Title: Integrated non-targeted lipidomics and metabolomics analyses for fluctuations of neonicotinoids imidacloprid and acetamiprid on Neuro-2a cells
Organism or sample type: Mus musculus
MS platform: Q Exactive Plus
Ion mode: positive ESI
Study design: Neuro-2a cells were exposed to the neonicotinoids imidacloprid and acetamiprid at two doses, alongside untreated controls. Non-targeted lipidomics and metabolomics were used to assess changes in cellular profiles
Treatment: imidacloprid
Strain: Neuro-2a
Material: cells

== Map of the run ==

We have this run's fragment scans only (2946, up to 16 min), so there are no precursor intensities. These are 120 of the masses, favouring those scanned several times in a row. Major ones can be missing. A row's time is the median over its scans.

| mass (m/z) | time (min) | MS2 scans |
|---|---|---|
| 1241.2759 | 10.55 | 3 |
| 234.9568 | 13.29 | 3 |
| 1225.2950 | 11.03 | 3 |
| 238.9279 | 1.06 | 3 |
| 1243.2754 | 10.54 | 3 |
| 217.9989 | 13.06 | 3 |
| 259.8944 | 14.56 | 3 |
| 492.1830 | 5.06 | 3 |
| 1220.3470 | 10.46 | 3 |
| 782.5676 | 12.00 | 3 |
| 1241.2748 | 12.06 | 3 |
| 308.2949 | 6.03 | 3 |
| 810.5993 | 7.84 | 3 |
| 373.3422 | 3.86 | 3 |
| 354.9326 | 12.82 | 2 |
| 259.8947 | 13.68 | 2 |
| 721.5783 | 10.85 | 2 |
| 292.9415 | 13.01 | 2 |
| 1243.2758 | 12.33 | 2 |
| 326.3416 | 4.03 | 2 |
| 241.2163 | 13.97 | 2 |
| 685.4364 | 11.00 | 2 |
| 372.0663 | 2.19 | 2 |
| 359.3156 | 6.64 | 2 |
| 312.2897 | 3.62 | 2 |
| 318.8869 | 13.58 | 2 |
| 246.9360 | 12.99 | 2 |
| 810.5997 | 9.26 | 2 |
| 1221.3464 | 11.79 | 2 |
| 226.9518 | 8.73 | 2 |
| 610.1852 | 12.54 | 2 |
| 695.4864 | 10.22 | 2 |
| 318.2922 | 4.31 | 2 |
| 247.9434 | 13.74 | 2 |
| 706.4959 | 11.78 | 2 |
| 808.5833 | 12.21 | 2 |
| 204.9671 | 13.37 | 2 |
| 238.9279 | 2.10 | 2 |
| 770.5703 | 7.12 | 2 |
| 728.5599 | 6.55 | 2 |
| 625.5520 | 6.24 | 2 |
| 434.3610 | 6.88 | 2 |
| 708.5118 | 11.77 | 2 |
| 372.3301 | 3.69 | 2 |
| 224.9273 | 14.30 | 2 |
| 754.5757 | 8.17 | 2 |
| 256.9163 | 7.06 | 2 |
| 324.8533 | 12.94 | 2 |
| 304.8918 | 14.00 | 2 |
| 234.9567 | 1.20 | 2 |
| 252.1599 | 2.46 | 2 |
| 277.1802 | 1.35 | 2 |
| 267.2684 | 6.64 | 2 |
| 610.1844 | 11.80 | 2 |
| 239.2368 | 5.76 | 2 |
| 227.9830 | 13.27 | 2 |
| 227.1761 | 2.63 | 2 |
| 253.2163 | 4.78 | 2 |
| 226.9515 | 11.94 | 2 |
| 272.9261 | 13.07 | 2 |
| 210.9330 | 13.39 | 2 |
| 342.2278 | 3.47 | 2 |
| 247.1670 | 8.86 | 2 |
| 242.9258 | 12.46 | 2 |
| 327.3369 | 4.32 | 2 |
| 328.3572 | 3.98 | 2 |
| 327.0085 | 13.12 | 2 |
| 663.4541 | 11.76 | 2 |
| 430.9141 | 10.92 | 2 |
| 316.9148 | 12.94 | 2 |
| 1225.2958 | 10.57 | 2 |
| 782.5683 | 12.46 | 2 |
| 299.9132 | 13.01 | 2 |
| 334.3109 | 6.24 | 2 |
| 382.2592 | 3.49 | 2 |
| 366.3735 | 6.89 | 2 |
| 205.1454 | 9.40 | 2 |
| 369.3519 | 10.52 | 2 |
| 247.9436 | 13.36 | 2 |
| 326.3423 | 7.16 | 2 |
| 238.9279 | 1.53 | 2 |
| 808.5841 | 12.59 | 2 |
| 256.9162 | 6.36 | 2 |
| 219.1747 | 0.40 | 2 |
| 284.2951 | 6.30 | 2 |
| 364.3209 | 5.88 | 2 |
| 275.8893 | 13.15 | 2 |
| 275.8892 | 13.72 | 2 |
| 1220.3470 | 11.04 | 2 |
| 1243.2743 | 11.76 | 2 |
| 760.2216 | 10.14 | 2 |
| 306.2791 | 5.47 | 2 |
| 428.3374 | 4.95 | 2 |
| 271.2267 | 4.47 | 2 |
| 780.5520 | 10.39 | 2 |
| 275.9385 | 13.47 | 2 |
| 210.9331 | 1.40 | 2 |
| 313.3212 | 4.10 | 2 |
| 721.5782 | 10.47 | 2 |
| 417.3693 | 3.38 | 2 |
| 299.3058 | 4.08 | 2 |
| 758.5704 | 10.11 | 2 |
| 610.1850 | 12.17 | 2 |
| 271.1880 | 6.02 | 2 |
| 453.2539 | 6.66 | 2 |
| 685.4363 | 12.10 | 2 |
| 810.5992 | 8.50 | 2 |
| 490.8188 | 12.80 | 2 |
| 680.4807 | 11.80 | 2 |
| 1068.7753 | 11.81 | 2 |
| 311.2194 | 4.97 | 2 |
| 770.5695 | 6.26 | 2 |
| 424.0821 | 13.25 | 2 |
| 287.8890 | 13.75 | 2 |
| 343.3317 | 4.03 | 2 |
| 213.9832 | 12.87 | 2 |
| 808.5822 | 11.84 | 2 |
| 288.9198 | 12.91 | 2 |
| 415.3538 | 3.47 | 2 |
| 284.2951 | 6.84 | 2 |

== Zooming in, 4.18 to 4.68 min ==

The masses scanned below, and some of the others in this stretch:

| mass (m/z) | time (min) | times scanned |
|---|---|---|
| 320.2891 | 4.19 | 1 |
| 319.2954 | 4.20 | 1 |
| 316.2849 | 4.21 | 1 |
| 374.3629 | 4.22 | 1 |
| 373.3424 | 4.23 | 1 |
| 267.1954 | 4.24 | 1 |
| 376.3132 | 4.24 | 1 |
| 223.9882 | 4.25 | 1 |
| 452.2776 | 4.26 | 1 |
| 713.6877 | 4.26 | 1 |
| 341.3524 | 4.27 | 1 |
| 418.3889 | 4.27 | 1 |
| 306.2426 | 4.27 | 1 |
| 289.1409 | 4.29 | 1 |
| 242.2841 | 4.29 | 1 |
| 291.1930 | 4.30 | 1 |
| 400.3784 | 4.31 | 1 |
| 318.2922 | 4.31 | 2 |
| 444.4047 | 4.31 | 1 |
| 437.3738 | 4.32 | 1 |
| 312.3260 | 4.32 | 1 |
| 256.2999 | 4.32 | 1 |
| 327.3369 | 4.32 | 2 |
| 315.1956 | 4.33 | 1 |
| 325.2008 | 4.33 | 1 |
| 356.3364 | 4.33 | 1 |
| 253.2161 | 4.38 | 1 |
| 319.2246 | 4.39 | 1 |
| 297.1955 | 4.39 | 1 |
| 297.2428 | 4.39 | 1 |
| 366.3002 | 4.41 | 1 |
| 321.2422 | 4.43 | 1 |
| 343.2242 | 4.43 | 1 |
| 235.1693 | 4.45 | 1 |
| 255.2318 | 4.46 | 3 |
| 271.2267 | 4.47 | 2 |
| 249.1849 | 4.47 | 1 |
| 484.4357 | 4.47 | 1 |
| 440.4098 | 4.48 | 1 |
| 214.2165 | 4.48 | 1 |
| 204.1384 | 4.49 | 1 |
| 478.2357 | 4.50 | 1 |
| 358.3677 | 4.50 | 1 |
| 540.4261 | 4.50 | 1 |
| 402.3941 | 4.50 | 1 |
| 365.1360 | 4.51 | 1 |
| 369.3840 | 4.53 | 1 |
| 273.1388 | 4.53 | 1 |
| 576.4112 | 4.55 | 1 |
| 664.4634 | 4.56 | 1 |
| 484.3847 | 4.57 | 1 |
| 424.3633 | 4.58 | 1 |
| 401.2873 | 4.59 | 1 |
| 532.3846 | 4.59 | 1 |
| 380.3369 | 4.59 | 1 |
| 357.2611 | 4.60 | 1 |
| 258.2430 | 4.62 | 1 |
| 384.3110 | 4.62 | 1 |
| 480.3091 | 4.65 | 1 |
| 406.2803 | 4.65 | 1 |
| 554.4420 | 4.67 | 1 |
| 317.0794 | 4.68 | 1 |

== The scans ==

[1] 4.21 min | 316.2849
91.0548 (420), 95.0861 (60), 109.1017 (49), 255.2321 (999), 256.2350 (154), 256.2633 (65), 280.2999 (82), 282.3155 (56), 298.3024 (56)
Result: Likely formula C18H34O3 ([M+NH4]+, ion C18H38NO3+).
Annotated peaks: 255.2321 C16H31O2+; 109.1017 C8H13+; 95.0861 C7H11+; 91.0548 C7H7+

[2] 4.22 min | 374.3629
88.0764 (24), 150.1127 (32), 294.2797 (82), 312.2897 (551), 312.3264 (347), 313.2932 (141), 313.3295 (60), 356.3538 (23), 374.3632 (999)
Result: The ion is C22H48NO3+.
Annotated peaks: 374.3632 C22H48NO3+ (precursor); 356.3538 C22H46NO2+; 312.3264 C20H42NO+; 312.2897 C19H38NO2+; 294.2797 C19H36NO+; 150.1127 C6H16NO3+; 88.0764 C4H10NO+
Possible structures (probability): hexadecyl-tris(2-hydroxyethyl)azanium, CCCCCCCCCCCCCCCC[N+](CCO)(CCO)CCO as [M]+ (27%); 2-[hexadecyl-[2-(2-hydroxyethoxy)ethyl]amino]ethanol, CCCCCCCCCCCCCCCCN(CCO)CCOCCO as [M+H]+ (4%); none of these (69%)

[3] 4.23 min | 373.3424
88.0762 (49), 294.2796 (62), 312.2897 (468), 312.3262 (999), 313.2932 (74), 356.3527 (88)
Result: Formula candidates: C21H45N2O3+, score 0.84. Assuming C21H45N2O3+: fragments: 312.3262 C20H42NO+, 312.2897 C19H38NO2+, 294.2796 C19H36NO+, 88.0762 C4H10NO+.

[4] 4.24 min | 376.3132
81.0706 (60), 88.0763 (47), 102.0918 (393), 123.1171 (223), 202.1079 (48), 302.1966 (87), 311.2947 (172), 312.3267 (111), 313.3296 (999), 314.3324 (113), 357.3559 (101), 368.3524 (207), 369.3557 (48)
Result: By mass alone: 123.1171 C9H15+, 102.0918 C5H12NO+, 81.0706 C6H9+.

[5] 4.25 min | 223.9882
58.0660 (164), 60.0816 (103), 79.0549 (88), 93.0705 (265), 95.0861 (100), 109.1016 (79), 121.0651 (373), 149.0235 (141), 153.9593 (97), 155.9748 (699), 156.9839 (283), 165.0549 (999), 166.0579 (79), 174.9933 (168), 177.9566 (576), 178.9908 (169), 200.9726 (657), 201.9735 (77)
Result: Unassigned.

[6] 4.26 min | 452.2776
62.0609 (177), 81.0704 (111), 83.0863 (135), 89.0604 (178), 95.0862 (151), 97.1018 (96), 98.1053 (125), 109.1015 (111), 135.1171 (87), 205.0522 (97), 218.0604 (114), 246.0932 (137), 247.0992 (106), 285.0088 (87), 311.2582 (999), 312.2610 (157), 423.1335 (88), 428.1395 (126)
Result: LPE 16:1, C21H42NO7P, [M+H]+; lysophosphatidylethanolamine by its class-specific fragments.
Annotated peaks: 311.2582 C19H35O3+; 135.1171 C10H15+; 109.1015 C8H13+; 97.1018 C7H13+; 95.0862 C7H11+; 89.0604 C4H9O2+; 83.0863 C6H11+; 81.0704 C6H9+; 62.0609 C2H8NO+

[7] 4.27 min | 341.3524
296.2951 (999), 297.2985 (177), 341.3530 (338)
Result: [M+H]+ of C21H44N2O; probably N-[3-(dimethylamino)propyl]hexadecanamide, CCCCCCCCCCCCCCCC(=O)NCCCN(C)C or a near isomer.
Annotated peaks: 341.3530 C21H45N2O+ (precursor); 296.2951 C19H38NO+

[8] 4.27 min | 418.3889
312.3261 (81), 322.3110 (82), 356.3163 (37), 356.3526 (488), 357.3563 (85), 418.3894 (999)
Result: Ion formula probably C24H52NO4+. Another ion of the same compound would help confirm this.
Annotated peaks: 418.3894 C24H52NO4+ (precursor); 356.3526 C22H46NO2+; 356.3163 C21H42NO3+; 322.3110 C21H40NO+; 312.3261 C20H42NO+

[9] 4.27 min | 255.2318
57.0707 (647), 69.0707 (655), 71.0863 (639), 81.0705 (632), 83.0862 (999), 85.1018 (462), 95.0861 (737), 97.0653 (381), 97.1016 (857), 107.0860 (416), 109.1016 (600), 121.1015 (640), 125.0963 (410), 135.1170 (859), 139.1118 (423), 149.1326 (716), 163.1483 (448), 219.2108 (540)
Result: The ion is C16H31O2+. Class: Fatty Acyls. May be an in-source fragment.
Annotated peaks: 219.2108 C16H27+; 139.1118 C9H15O+; 135.1170 C10H15+; 125.0963 C8H13O+; 121.1015 C9H13+; 109.1016 C8H13+; 107.0860 C8H11+; 97.1016 C7H13+; 97.0653 C6H9O+; 95.0861 C7H11+; 85.1018 C6H13+; 83.0862 C6H11+; 81.0705 C6H9+; 71.0863 C5H11+; 69.0707 C5H9+; 57.0707 C4H9+

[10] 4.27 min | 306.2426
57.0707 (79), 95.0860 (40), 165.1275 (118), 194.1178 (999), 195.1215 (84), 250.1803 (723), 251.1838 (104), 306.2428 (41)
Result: The ion is C19H32NO2+.
Annotated peaks: 306.2428 C19H32NO2+ (precursor); 250.1803 C15H24NO2+; 194.1178 C11H16NO2+; 165.1275 C11H17O+; 95.0860 C7H11+; 57.0707 C4H9+

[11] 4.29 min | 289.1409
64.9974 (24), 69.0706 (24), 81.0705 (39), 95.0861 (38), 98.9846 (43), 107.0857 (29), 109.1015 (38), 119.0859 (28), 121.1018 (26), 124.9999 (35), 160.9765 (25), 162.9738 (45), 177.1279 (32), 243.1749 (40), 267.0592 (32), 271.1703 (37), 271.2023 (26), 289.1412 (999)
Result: Ion formula probably C15H22NaO4+.
Annotated peaks: 289.1412 C15H22NaO4+ (precursor); 177.1279 C12H17O+; 121.1018 C9H13+; 119.0859 C9H11+; 109.1015 C8H13+; 107.0857 C8H11+; 95.0861 C7H11+; 81.0705 C6H9+; 69.0706 C5H9+

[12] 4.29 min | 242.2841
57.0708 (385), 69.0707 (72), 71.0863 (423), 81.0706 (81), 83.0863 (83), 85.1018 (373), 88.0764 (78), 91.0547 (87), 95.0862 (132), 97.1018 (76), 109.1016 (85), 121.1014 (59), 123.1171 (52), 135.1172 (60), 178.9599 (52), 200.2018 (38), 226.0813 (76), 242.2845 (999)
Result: The ion is C16H36N+. Class: Organonitrogen compounds.
Annotated peaks: 242.2845 C16H36N+ (precursor); 97.1018 C7H13+; 85.1018 C6H13+; 83.0863 C6H11+; 71.0863 C5H11+; 69.0707 C5H9+; 57.0708 C4H9+

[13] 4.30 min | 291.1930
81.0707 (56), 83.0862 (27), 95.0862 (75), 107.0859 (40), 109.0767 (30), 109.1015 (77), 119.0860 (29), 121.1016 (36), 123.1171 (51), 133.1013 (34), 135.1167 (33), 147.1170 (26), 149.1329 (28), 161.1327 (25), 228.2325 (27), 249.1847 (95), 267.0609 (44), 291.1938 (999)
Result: By mass alone: 149.1329 C11H17+, 135.1167 C10H15+, 123.1171 C9H15+, 121.1016 C9H13+, 109.1015 C8H13+, 107.0859 C8H11+, 95.0862 C7H11+, 83.0862 C6H11+, 81.0707 C6H9+.

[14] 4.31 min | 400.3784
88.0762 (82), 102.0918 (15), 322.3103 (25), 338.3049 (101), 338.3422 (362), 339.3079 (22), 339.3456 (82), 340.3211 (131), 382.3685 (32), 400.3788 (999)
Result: The ion is C24H50NO3+.
Annotated peaks: 400.3788 C24H50NO3+ (precursor); 382.3685 C24H48NO2+; 340.3211 C21H42NO2+; 338.3422 C22H44NO+; 322.3103 C21H40NO+; 102.0918 C5H12NO+; 88.0762 C4H10NO+
Possible structures (probability): CCCCCCCCC=CCCCCCCCCN(CCO)CCOCCO as [M+H]+ (26%); tris(2-hydroxyethyl)-[(Z)-octadec-9-enyl]azanium, CCCCCCCCC=CCCCCCCCC[N+](CCO)(CCO)CCO as [M]+ (3%); none of these (71%)

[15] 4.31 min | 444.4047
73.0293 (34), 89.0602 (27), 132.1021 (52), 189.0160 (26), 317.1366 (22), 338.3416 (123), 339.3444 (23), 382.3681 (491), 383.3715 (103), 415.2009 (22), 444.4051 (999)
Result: [M+H]+ of C26H53NO4; a weak lead is CCCCCCCCC=CCCCCCCCCN(CCOCCO)CCOCCO or something close to it.
Annotated peaks: 444.4051 C26H54NO4+ (precursor); 382.3681 C24H48NO2+; 338.3416 C22H44NO+; 132.1021 C6H14NO2+; 73.0293 C3H5O2+

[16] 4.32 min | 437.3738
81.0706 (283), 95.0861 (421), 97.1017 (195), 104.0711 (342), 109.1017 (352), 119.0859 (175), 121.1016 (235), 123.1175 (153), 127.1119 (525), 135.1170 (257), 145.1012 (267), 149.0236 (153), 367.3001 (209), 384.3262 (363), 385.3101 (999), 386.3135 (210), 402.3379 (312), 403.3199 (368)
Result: Formula candidates: C26H49N2O3+, score 0.34. Losses from the precursor: H2O + NH3 to 402.3379. By mass alone: 145.1012 C11H13+, 135.1170 C10H15+, 127.1119 C8H15O+, 123.1175 C9H15+, 121.1016 C9H13+, 119.0859 C9H11+, 109.1017 C8H13+, 104.0711 C4H10NO2+, 97.1017 C7H13+, 95.0861 C7H11+, 81.0706 C6H9+.

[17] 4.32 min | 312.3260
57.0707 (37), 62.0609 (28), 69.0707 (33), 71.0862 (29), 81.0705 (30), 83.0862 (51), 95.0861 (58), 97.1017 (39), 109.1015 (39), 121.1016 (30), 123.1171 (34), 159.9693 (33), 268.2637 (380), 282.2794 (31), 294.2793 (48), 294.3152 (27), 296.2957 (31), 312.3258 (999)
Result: The ion is C20H42NO+.
Annotated peaks: 312.3258 C20H42NO+ (precursor); 296.2957 C19H38NO+; 282.2794 C18H36NO+; 268.2637 C17H34NO+; 123.1171 C9H15+; 121.1016 C9H13+; 109.1015 C8H13+; 97.1017 C7H13+; 95.0861 C7H11+; 83.0862 C6H11+; 81.0705 C6H9+; 71.0862 C5H11+; 69.0707 C5H9+; 62.0609 C2H8NO+; 57.0707 C4H9+

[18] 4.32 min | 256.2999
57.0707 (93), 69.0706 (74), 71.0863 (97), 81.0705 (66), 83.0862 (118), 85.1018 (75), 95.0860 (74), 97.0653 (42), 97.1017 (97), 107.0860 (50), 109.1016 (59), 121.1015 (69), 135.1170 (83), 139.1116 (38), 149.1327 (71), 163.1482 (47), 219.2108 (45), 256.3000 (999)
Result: Ion formula probably C17H38N+.

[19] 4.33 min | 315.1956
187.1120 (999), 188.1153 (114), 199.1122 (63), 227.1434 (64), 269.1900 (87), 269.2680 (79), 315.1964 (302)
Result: [M+H]+, C20H26O3, CC(C)c1ccc2c(c1)C(=O)CC1C(C)(C(=O)O)CCCC21C, 1,4a-dimethyl-9-oxo-7-propan-2-yl-3,4,10,10a-tetrahydro-2H-phenanthrene-1-carboxylic acid [level 2].
Annotated peaks: 315.1964 C20H27O3+ (precursor); 269.1900 C19H25O+; 227.1434 C16H19O+; 199.1122 C14H15O+; 187.1120 C13H15O+

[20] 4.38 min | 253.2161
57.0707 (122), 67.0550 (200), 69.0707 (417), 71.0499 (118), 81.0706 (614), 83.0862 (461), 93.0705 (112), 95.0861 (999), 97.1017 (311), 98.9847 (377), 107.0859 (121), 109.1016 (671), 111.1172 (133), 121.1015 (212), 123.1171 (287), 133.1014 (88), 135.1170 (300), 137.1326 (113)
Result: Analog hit: FA 16:1 | [M+H-H2O]+ | delta +15.9949 | +O. Ion formula C16H29O2+. Suggests an extra oxygen (hydroxylated or oxidized form). The link is tentative.
Annotated peaks: 137.1326 C10H17+; 135.1170 C10H15+; 123.1171 C9H15+; 121.1015 C9H13+; 111.1172 C8H15+; 109.1016 C8H13+; 107.0859 C8H11+; 97.1017 C7H13+; 95.0861 C7H11+; 93.0705 C7H9+; 83.0862 C6H11+; 81.0706 C6H9+; 71.0499 C4H7O+; 69.0707 C5H9+; 67.0550 C5H7+; 57.0707 C4H9+

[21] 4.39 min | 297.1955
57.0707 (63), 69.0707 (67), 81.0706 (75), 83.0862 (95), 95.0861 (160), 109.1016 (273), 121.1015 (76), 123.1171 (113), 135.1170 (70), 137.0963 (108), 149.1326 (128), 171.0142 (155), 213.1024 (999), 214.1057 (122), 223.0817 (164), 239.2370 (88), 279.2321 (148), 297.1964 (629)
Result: Formula candidates: C19H25N2O+, score 0.10. By mass alone: 149.1326 C11H17+, 137.0963 C9H13O+, 135.1170 C10H15+, 123.1171 C9H15+, 121.1015 C9H13+, 109.1016 C8H13+, 95.0861 C7H11+, 83.0862 C6H11+, 81.0706 C6H9+, 69.0707 C5H9+, 57.0707 C4H9+.

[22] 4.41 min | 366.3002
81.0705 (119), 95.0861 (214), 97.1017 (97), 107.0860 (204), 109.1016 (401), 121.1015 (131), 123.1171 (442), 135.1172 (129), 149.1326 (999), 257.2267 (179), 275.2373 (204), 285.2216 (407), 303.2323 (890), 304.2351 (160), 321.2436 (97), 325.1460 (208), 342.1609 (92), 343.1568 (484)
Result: Likely formula C22H36O3 ([M+NH4]+, ion C22H40NO3+).
Annotated peaks: 321.2436 C20H33O3+; 303.2323 C20H31O2+; 285.2216 C20H29O+; 275.2373 C19H31O+; 257.2267 C19H29+; 149.1326 C11H17+; 135.1172 C10H15+; 123.1171 C9H15+; 121.1015 C9H13+; 109.1016 C8H13+; 107.0860 C8H11+; 97.1017 C7H13+; 95.0861 C7H11+; 81.0705 C6H9+

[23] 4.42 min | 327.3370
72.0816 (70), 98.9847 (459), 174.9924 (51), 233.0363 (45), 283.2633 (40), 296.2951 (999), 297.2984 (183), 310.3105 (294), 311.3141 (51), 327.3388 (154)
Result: Likely formula C20H42N2O ([M+H]+, ion C20H43N2O+).
Annotated peaks: 327.3388 C20H43N2O+ (precursor); 310.3105 C20H40NO+; 296.2951 C19H38NO+; 72.0816 C4H10N+
Possible structures for C20H42N2O [M+H]+ (probability): N-[3-(methylamino)propyl]hexadecanamide, CCCCCCCCCCCCCCCC(=O)NCCCNC (24%); CCCCCCCCCCCCCCCC(=O)N(C)CCCN (in silico) (3%); none of these (73%)

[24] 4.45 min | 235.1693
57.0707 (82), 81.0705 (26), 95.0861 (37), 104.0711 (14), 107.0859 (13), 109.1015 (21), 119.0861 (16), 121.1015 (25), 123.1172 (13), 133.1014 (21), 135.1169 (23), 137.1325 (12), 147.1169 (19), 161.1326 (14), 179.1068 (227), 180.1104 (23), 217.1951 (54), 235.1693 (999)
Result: Likely formula C15H22O2 ([M+H]+, ion C15H23O2+).
Annotated peaks: 235.1693 C15H23O2+ (precursor); 179.1068 C11H15O2+; 161.1326 C12H17+; 147.1169 C11H15+; 137.1325 C10H17+; 135.1169 C10H15+; 133.1014 C10H13+; 123.1172 C9H15+; 121.1015 C9H13+; 119.0861 C9H11+; 109.1015 C8H13+; 107.0859 C8H11+; 95.0861 C7H11+; 81.0705 C6H9+; 57.0707 C4H9+
Possible structures for C15H22O2 [M+H]+ (probability): 3,5-Ditert-butyl-4-hydroxybenzaldehyde, CC(C)(C)c1cc(C=O)cc(C(C)(C)C)c1O (19%); 3,5-Di-tert-butylsalicylaldehyde, CC(C)(C)c1cc(C=O)c(O)c(C(C)(C)C)c1 (13%); 3,5-Di-tert-butylbenzoic acid, CC(C)(C)c1cc(C(=O)O)cc(C(C)(C)C)c1 (4%); none of these (64%)

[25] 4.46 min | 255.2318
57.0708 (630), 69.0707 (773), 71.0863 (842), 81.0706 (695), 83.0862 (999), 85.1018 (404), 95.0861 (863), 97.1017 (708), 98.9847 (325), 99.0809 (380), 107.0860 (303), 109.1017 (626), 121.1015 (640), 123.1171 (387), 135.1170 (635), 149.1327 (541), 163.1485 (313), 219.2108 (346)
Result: The ion is C16H31O2+. May be an in-source fragment.
Annotated peaks: 219.2108 C16H27+; 135.1170 C10H15+; 123.1171 C9H15+; 121.1015 C9H13+; 109.1017 C8H13+; 107.0860 C8H11+; 99.0809 C6H11O+; 97.1017 C7H13+; 95.0861 C7H11+; 85.1018 C6H13+; 83.0862 C6H11+; 81.0706 C6H9+; 71.0863 C5H11+; 69.0707 C5H9+; 57.0708 C4H9+

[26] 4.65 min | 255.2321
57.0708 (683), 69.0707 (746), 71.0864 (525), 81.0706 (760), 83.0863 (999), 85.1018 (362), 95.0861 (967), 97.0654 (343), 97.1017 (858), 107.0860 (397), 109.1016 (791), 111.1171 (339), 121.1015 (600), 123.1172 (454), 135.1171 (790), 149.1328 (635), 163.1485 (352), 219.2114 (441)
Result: The ion is C16H31O2+.
Annotated peaks: 219.2114 C16H27+; 135.1171 C10H15+; 123.1172 C9H15+; 121.1015 C9H13+; 111.1171 C8H15+; 109.1016 C8H13+; 107.0860 C8H11+; 97.1017 C7H13+; 97.0654 C6H9O+; 95.0861 C7H11+; 85.1018 C6H13+; 83.0863 C6H11+; 81.0706 C6H9+; 71.0864 C5H11+; 69.0707 C5H9+; 57.0708 C4H9+

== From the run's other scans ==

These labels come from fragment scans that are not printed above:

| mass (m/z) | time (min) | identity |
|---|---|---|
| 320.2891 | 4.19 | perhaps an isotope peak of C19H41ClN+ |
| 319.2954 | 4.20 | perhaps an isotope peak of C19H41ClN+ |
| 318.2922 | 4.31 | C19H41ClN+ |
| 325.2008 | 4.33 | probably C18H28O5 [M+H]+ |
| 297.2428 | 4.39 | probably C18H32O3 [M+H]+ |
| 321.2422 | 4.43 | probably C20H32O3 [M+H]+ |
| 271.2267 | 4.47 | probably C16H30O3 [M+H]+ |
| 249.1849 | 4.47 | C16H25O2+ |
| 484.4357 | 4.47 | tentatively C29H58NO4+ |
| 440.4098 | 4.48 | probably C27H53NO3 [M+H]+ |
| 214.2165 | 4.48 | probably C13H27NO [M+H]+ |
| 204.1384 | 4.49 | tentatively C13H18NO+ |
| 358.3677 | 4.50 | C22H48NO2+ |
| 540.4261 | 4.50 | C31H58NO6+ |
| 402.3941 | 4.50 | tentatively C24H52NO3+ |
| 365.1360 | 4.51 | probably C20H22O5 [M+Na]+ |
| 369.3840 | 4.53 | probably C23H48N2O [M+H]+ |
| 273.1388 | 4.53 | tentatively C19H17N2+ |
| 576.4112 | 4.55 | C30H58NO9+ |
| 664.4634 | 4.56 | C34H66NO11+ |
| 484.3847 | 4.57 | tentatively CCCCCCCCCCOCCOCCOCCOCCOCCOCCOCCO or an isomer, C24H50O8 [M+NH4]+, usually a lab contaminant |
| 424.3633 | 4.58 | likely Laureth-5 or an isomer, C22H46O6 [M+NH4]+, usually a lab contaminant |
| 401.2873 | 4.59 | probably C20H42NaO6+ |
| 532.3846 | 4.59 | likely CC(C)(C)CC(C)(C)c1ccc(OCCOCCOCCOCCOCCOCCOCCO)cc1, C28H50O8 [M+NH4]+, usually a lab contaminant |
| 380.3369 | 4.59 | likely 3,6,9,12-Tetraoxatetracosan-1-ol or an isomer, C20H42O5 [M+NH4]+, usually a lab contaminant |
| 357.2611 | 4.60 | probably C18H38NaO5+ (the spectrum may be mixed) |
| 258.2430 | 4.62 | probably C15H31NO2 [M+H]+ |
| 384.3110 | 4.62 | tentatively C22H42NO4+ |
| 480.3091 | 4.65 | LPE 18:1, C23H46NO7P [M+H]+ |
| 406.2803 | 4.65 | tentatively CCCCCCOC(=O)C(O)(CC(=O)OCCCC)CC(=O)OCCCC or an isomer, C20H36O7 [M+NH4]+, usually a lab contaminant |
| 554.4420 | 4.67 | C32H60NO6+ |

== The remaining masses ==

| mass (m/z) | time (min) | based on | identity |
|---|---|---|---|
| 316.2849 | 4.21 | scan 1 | probably C18H34O3 [M+NH4]+ |
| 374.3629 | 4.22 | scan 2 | C22H48NO3+ |
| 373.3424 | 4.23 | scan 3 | unlabelled |
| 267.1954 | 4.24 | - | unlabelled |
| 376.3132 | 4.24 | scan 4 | unlabelled |
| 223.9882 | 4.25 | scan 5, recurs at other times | unlabelled (perhaps background, or a peak's tail) |
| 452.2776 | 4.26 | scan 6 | LPE 16:1, C21H42NO7P [M+H]+ |
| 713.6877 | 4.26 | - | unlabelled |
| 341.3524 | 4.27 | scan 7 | likely N-[3-(dimethylamino)propyl]hexadecanamide or an isomer, C21H44N2O [M+H]+, usually a lab contaminant |
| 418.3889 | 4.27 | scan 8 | tentatively C24H52NO4+ |
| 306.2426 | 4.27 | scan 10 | C19H32NO2+ |
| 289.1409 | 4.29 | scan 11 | tentatively C15H22NaO4+ |
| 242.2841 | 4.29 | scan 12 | C16H36N+ |
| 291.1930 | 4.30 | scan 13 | unlabelled |
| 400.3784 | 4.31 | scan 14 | C24H50NO3+ |
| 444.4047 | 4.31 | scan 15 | tentatively CCCCCCCCC=CCCCCCCCCN(CCOCCO)CCOCCO or an isomer, C26H53NO4 [M+H]+, usually a lab contaminant |
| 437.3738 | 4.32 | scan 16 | unlabelled |
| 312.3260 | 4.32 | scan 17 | C20H42NO+ |
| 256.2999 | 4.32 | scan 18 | tentatively C17H38N+ |
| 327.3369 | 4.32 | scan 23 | probably C20H42N2O [M+H]+ |
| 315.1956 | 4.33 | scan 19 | putatively 1,4a-dimethyl-9-oxo-7-propan-2-yl-3,4,10,10a-tetrahydro-2H-phenanthrene-1-carboxylic acid, C20H26O3 [M+H]+ |
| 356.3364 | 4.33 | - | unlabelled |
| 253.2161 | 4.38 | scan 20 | C16H29O2+ |
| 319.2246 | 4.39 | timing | probably [M+Na]+ of the molecule that gives 297.2428 (C18H32O3) |
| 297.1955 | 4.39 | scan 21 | unlabelled |
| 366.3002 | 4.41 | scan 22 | probably C22H36O3 [M+NH4]+ |
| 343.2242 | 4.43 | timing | probably [M+Na]+ of the molecule that gives 321.2422 (C20H32O3) |
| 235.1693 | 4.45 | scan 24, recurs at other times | probably C15H22O2 [M+H]+ (perhaps background, or a peak's tail) |
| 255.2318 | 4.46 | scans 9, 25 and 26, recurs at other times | C16H31O2+ (perhaps background, or a peak's tail) |
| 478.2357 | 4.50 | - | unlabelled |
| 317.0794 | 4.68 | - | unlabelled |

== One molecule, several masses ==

- At 4.39 min, 2 masses probably come from one molecule, C18H32O3: 297.2428 [M+H]+ and 319.2246 [M+Na]+.
- At 4.43 min, 2 masses probably come from one molecule, C20H32O3: 321.2422 [M+H]+ and 343.2242 [M+Na]+.